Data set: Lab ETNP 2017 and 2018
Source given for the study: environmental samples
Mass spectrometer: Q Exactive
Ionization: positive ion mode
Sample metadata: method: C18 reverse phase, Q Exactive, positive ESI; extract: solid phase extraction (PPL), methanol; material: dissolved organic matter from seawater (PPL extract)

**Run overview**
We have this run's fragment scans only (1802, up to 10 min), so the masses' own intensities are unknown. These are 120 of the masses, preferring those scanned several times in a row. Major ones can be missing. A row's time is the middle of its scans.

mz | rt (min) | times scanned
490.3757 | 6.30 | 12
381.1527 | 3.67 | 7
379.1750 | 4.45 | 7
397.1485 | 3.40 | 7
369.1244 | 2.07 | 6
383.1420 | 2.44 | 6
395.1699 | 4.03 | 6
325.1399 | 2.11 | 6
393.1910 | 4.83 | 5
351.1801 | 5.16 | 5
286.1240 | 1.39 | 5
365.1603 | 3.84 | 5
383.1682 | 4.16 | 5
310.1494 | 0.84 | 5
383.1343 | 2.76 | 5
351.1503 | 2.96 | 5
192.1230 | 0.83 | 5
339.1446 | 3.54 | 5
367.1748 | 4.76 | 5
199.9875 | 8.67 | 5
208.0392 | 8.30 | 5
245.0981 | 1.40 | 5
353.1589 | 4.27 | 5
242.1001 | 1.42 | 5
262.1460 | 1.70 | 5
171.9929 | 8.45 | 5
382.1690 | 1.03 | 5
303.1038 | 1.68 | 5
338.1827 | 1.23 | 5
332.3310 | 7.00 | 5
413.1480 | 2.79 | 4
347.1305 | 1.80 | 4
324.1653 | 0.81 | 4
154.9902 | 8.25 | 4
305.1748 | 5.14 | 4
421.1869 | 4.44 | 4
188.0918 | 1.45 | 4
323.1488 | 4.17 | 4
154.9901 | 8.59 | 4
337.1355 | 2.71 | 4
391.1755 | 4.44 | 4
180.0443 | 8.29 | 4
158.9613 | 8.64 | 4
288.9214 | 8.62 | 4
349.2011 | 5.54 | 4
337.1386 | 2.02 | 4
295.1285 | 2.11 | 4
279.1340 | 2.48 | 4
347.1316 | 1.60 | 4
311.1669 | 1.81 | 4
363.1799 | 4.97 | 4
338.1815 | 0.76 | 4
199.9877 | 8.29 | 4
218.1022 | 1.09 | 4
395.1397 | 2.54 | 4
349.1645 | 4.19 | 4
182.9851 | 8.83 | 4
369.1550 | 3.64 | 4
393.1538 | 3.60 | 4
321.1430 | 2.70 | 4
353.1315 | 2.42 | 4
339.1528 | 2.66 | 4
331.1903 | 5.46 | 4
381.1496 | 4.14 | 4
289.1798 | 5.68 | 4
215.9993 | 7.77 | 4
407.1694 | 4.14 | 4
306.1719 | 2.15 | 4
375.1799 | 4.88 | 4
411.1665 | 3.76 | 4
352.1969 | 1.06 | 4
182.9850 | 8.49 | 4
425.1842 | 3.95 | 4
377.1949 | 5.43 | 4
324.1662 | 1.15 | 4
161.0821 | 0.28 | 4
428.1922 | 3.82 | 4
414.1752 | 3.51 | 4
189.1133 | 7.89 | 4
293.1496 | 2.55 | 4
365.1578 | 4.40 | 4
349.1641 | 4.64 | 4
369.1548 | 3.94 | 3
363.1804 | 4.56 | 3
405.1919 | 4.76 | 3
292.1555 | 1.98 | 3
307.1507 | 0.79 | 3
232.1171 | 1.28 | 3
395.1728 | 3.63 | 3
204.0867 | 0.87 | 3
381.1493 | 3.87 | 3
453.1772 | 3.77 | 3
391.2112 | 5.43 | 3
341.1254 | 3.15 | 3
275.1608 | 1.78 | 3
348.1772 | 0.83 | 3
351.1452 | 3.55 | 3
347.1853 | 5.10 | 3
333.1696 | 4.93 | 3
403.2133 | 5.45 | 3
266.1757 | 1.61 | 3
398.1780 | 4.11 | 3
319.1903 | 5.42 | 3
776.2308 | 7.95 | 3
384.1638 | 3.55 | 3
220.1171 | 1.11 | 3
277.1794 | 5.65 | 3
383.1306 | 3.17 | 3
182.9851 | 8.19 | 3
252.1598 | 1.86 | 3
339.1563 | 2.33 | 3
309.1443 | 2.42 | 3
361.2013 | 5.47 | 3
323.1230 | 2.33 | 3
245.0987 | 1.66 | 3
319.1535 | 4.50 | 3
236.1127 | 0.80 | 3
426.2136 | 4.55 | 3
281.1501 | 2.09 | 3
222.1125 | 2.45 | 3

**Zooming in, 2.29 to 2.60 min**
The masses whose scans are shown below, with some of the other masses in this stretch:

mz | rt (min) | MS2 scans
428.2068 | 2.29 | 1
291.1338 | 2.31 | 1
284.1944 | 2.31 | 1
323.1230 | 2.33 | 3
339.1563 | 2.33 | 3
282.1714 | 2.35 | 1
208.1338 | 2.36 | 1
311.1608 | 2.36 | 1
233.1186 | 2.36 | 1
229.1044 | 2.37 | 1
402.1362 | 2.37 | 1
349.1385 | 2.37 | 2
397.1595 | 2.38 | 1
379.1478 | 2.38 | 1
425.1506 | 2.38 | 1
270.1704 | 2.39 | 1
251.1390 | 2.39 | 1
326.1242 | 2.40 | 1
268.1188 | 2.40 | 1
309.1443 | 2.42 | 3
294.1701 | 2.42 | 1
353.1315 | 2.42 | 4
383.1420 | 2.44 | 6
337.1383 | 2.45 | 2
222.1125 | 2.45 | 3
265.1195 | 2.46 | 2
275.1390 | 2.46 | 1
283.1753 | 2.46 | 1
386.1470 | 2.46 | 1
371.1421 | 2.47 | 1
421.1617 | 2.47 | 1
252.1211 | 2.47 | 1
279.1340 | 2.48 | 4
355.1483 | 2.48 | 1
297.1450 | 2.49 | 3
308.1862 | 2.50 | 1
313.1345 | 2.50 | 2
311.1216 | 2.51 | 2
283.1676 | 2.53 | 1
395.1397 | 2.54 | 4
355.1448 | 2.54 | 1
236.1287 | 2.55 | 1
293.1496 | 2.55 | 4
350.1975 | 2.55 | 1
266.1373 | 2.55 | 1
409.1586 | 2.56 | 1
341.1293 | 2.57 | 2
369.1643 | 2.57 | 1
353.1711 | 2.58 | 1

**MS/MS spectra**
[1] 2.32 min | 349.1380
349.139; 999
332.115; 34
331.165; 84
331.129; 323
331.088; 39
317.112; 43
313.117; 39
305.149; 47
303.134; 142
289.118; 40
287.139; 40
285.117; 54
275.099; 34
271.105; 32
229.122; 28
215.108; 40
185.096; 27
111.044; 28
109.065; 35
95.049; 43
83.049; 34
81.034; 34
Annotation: Ion formula probably C17H21N2O6+. This scan alone may not settle the call.
Peak assignments: 81.034 = C5H5O+; 83.049 = C5H7O+; 95.049 = C6H7O+; 109.065 = C7H9O+; 111.044 = C6H7O2+; 185.096 = C13H13O+; 215.108 = C14H15O2+; 229.122 = C15H17O2+; 287.139 = C16H19N2O3+; 289.118 = C15H17N2O4+; 303.134 = C16H19N2O4+; 305.149 = C16H21N2O4+; 313.117 = C17H17N2O4+; 317.112 = C16H17N2O5+; 331.129 = C17H19N2O5+; 349.139 = C17H21N2O6+ precursor

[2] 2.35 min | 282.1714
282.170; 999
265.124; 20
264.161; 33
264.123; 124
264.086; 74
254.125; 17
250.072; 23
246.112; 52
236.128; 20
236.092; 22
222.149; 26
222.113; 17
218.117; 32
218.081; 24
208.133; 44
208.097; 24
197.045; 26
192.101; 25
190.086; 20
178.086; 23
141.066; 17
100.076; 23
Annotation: C15H24NO4+; most likely C15H23NO4 as [M+H]+. No structure assigned.

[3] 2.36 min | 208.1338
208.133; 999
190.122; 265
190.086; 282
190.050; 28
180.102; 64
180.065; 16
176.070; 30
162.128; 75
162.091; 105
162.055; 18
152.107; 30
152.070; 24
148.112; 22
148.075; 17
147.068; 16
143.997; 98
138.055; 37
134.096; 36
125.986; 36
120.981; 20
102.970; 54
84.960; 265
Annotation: Ion formula probably C12H18NO2+.

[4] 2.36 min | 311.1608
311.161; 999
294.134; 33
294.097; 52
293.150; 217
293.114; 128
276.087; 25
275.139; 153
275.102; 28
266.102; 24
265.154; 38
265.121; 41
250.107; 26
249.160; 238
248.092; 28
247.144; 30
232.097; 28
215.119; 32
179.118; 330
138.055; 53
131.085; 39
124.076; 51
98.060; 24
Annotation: Ion formula probably C15H23N2O5+.
Peak assignments: 98.060 = C5H8NO+; 124.076 = C7H10NO+; 131.085 = C10H11+; 138.055 = C7H8NO2+; 179.118 = C10H15N2O+; 232.097 = C13H14NO3+; 247.144 = C14H19N2O2+; 248.092 = C13H14NO4+; 249.160 = C14H21N2O2+; 250.107 = C13H16NO4+; 265.154 = C14H21N2O3+; 266.102 = C13H16NO5+; 275.139 = C15H19N2O3+; 293.150 = C15H21N2O4+; 294.134 = C15H20NO5+; 311.161 = C15H23N2O5+ precursor

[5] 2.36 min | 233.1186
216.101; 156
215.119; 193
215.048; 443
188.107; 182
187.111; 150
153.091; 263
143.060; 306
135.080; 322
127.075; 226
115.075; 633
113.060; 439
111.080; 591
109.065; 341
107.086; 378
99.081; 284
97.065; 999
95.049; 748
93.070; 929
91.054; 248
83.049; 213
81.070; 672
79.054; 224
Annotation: By mass alone: 115.075 C6H11O2+, 113.060 C6H9O2+, 111.080 C7H11O+, 109.065 C7H9O+, 107.086 C8H11+, 99.081 C6H11O+, 97.065 C6H9O+, 95.049 C6H7O+, 93.070 C7H9+, 91.054 C7H7+, 83.049 C5H7O+, 81.070 C6H9+, 79.054 C6H7+. Commonly read as 91.054 (benzyl or tropylium), though other structures fit. No confident formula. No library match.

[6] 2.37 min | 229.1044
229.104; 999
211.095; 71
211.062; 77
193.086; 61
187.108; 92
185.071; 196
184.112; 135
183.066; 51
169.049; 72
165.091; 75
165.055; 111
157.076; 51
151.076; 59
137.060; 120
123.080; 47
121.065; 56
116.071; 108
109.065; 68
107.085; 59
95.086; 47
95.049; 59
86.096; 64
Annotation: Mass differences fit H2O to 211.095. By mass alone: 86.096 C5H12N+. Commonly read as 86.096 (leucine or isoleucine immonium), though other structures fit. No confident formula. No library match.

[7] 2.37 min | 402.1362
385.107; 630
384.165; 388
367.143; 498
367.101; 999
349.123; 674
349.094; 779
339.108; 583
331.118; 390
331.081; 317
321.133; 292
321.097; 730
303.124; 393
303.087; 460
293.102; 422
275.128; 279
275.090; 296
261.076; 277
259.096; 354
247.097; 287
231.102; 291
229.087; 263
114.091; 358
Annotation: Likely metal adduct ion.

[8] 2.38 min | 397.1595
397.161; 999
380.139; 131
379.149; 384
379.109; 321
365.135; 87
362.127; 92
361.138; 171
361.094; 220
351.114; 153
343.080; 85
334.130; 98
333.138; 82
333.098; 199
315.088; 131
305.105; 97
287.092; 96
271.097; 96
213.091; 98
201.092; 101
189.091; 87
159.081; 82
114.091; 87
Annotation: Reads as calcium adduct ion (CaC18H31NO4S+).

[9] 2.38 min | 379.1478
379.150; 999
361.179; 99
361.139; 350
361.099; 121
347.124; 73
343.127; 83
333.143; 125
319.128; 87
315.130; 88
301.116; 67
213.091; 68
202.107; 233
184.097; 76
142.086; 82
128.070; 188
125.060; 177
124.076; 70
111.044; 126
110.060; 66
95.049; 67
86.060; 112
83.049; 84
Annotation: Ion formula probably C18H23N2O7+. This scan alone may not settle the call.
Peak assignments: 83.049 = C5H7O+; 86.060 = C4H8NO+; 95.049 = C6H7O+; 110.060 = C6H8NO+; 111.044 = C6H7O2+; 124.076 = C7H10NO+; 125.060 = C7H9O2+; 128.070 = C6H10NO2+; 142.086 = C7H12NO2+; 184.097 = C9H14NO3+; 202.107 = C9H16NO4+; 213.091 = C14H13O2+; 301.116 = C13H19NO7+•; 315.130 = C14H21NO7+•; 319.128 = C16H19N2O5+; 343.127 = C18H19N2O5+; 347.124 = C17H19N2O6+; 361.139 = C18H21N2O6+; 379.150 = C18H23N2O7+ precursor

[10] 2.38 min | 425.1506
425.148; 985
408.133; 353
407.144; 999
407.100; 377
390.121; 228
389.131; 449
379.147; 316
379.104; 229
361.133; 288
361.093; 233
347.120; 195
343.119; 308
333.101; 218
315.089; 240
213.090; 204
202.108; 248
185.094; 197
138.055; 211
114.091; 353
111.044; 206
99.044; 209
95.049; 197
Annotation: By mass alone: 138.055 C7H8NO2+, 114.091 C6H12NO+, 111.044 C6H7O2+, 99.044 C5H7O2+. No confident formula. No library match.

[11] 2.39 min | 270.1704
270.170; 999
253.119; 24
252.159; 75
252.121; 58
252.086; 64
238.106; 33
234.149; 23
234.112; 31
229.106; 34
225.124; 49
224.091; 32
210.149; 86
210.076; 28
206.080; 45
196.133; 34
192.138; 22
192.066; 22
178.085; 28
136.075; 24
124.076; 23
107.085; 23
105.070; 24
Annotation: Ion formula probably C14H24NO4+. This scan alone may not settle the call.
Peak assignments: 105.070 = C8H9+; 107.085 = C8H11+; 124.076 = C7H10NO+; 136.075 = C8H10NO+; 192.138 = C12H18NO+; 196.133 = C11H18NO2+; 210.149 = C12H20NO2+; 234.149 = C14H20NO2+; 252.159 = C14H22NO3+; 270.170 = C14H24NO4+ precursor

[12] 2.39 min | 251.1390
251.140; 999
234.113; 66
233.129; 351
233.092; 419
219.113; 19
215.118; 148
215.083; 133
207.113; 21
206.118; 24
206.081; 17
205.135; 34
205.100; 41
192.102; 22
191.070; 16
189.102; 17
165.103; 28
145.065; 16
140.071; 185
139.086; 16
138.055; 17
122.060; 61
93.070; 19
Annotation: C13H19N2O3+; most likely C13H18N2O3 as [M+H]+. No structure assigned.
Peak assignments: 93.070 = C7H9+; 122.060 = C7H8NO+; 138.055 = C7H8NO2+; 140.071 = C7H10NO2+; 165.103 = C9H13N2O+; 189.102 = C11H13N2O+; 192.102 = C11H14NO2+; 206.081 = C11H12NO3+; 206.118 = C12H16NO2+; 207.113 = C11H15N2O2+; 215.118 = C13H15N2O+; 219.113 = C12H15N2O2+; 233.129 = C13H17N2O2+; 234.113 = C13H16NO3+; 251.140 = C13H19N2O3+ precursor

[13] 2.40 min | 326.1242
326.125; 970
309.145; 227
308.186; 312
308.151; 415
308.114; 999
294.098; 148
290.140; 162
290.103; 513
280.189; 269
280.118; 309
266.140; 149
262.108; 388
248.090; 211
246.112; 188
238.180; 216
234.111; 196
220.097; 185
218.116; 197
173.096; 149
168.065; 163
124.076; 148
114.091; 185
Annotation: C15H20NO7+; most likely C15H19NO7 as [M+H]+. No structure assigned.
Peak assignments: 114.091 = C6H12NO+; 124.076 = C7H10NO+; 168.065 = C8H10NO3+; 173.096 = C12H13O+; 220.097 = C12H14NO3+; 246.112 = C14H16NO3+; 262.108 = C14H16NO4+; 280.118 = C14H18NO5+; 290.103 = C15H16NO5+; 294.098 = C14H16NO6+; 308.114 = C15H18NO6+; 326.125 = C15H20NO7+ precursor

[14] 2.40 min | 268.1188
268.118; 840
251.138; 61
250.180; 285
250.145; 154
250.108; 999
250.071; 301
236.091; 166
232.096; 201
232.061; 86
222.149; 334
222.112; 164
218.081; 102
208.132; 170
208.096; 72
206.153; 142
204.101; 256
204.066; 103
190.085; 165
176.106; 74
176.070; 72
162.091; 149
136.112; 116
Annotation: C13H18NO5+; most likely C13H17NO5 as [M+H]+. No structure assigned.
Peak assignments: 136.112 = C9H14N+; 162.091 = C10H12NO+; 176.070 = C10H10NO2+; 176.106 = C11H14NO+; 190.085 = C11H12NO2+; 204.066 = C11H10NO3+; 204.101 = C12H14NO2+; 208.096 = C11H14NO3+; 218.081 = C12H12NO3+; 222.112 = C12H16NO3+; 232.096 = C13H14NO3+; 236.091 = C12H14NO4+; 250.108 = C13H16NO4+; 268.118 = C13H18NO5+ precursor

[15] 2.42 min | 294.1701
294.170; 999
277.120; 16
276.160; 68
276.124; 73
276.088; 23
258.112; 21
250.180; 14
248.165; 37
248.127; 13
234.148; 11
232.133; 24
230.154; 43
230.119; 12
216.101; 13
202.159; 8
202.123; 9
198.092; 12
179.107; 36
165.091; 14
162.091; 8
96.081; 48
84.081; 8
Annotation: Ion formula C16H24NO4+; adduct and structure open.
Peak assignments: 84.081 = C5H10N+; 96.081 = C6H10N+; 162.091 = C10H12NO+; 165.091 = C10H13O2+; 179.107 = C11H15O2+; 198.092 = C13H12NO+; 202.123 = C13H16NO+; 202.159 = C14H20N+; 216.101 = C13H14NO2+; 230.154 = C15H20NO+; 232.133 = C14H18NO2+; 234.148 = C14H20NO2+; 248.127 = C14H18NO3+; 248.165 = C15H22NO2+; 250.180 = C15H24NO2+; 276.160 = C16H22NO3+; 294.170 = C16H24NO4+ precursor

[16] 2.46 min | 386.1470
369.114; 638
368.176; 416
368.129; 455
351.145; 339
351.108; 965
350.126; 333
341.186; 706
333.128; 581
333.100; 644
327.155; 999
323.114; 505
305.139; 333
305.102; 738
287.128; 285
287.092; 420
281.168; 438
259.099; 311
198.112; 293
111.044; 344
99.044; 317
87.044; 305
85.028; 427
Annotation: Mass differences fit 2 H2O to 350.126. By mass alone: 87.044 C4H7O2+, 85.028 C4H5O2+. No confident formula. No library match.

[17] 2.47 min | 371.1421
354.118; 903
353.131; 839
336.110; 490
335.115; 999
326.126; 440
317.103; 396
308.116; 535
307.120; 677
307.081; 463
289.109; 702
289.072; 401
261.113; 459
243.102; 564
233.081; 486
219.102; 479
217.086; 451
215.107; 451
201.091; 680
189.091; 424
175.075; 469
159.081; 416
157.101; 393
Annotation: Reads as calcium adduct ion (CaC13H31O7S+).

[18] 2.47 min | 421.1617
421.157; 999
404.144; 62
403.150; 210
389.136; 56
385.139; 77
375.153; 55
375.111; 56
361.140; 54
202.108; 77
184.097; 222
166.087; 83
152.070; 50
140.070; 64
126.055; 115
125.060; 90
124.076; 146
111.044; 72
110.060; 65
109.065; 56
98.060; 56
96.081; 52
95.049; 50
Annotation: Mass differences fit CH4O to 389.136, C2H4O2 to 361.140. Ranked ion formulas (unconfirmed): C20H25N2O8+ 0.62. If right, neutral C20H24N2O8, [M+H]+. If C20H25N2O8+: peaks explained: 403.150 C20H23N2O7+, 389.136 C19H21N2O7+, 385.139 C20H21N2O6+, 361.140 C18H21N2O6+, 202.108 C9H16NO4+, 184.097 C9H14NO3+, 166.087 C9H12NO2+, 152.070 C8H10NO2+, 140.070 C7H10NO2+, 126.055 C6H8NO2+, 125.060 C7H9O2+, 124.076 C7H10NO+, 111.044 C6H7O2+, 110.060 C6H8NO+, 109.065 C7H9O+, 98.060 C5H8NO+, 96.081 C6H10N+, 95.049 C6H7O+. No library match.

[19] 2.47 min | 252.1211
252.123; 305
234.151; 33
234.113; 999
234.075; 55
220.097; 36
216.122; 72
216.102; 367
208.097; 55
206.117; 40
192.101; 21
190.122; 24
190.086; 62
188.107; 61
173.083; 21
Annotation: Ion formula probably C13H18NO4+.
Peak assignments: 188.107 = C12H14NO+; 190.086 = C11H12NO2+; 208.097 = C11H14NO3+; 216.102 = C13H14NO2+; 234.113 = C13H16NO3+; 252.123 = C13H18NO4+ precursor

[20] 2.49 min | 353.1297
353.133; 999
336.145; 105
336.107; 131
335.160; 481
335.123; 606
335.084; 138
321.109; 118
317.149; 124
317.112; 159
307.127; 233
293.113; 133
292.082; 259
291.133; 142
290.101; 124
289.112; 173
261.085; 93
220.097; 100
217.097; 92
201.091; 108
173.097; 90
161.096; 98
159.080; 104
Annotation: Likely metal adduct ion.

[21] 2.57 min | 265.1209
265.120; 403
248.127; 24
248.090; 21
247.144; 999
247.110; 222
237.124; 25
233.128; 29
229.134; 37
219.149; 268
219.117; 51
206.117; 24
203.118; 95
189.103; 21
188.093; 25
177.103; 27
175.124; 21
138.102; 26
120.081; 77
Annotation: Reads as calcium adduct ion (CaC10H22N2O2Na+).

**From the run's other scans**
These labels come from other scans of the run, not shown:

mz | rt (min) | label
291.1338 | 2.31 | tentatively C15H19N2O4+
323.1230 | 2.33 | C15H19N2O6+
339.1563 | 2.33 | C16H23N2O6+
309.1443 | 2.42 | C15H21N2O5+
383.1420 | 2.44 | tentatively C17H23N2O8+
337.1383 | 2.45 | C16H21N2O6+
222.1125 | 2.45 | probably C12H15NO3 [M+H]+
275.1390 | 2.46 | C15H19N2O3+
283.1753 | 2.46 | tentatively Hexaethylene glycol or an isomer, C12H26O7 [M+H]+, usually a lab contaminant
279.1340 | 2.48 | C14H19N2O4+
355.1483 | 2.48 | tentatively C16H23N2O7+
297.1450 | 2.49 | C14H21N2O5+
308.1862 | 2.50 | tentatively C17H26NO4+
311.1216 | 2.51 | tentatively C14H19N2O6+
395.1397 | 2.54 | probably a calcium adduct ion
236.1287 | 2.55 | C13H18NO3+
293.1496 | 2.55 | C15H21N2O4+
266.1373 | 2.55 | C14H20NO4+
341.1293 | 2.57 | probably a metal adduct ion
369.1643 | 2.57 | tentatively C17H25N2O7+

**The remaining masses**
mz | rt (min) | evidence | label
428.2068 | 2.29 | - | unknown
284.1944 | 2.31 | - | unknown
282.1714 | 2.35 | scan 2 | probably C15H23NO4 [M+H]+
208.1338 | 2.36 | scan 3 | tentatively C12H18NO2+
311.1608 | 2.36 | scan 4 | tentatively C15H23N2O5+
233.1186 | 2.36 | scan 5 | unknown
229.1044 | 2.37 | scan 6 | unknown
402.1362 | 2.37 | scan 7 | probably a metal adduct ion
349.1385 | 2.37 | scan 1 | tentatively C17H21N2O6+
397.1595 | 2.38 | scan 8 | probably a calcium adduct ion
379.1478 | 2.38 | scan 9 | tentatively C18H23N2O7+
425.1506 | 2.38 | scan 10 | unknown
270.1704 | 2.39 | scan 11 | tentatively C14H24NO4+
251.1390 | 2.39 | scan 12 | probably C13H18N2O3 [M+H]+
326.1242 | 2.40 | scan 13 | probably C15H19NO7 [M+H]+
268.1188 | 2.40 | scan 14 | probably C13H17NO5 [M+H]+
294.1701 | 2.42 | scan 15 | C16H24NO4+
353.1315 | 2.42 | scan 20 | probably a metal adduct ion
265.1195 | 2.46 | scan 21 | probably a calcium adduct ion
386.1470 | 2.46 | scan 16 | unknown
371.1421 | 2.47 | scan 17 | probably a calcium adduct ion
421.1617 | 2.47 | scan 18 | unknown
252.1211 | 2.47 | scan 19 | tentatively C13H18NO4+
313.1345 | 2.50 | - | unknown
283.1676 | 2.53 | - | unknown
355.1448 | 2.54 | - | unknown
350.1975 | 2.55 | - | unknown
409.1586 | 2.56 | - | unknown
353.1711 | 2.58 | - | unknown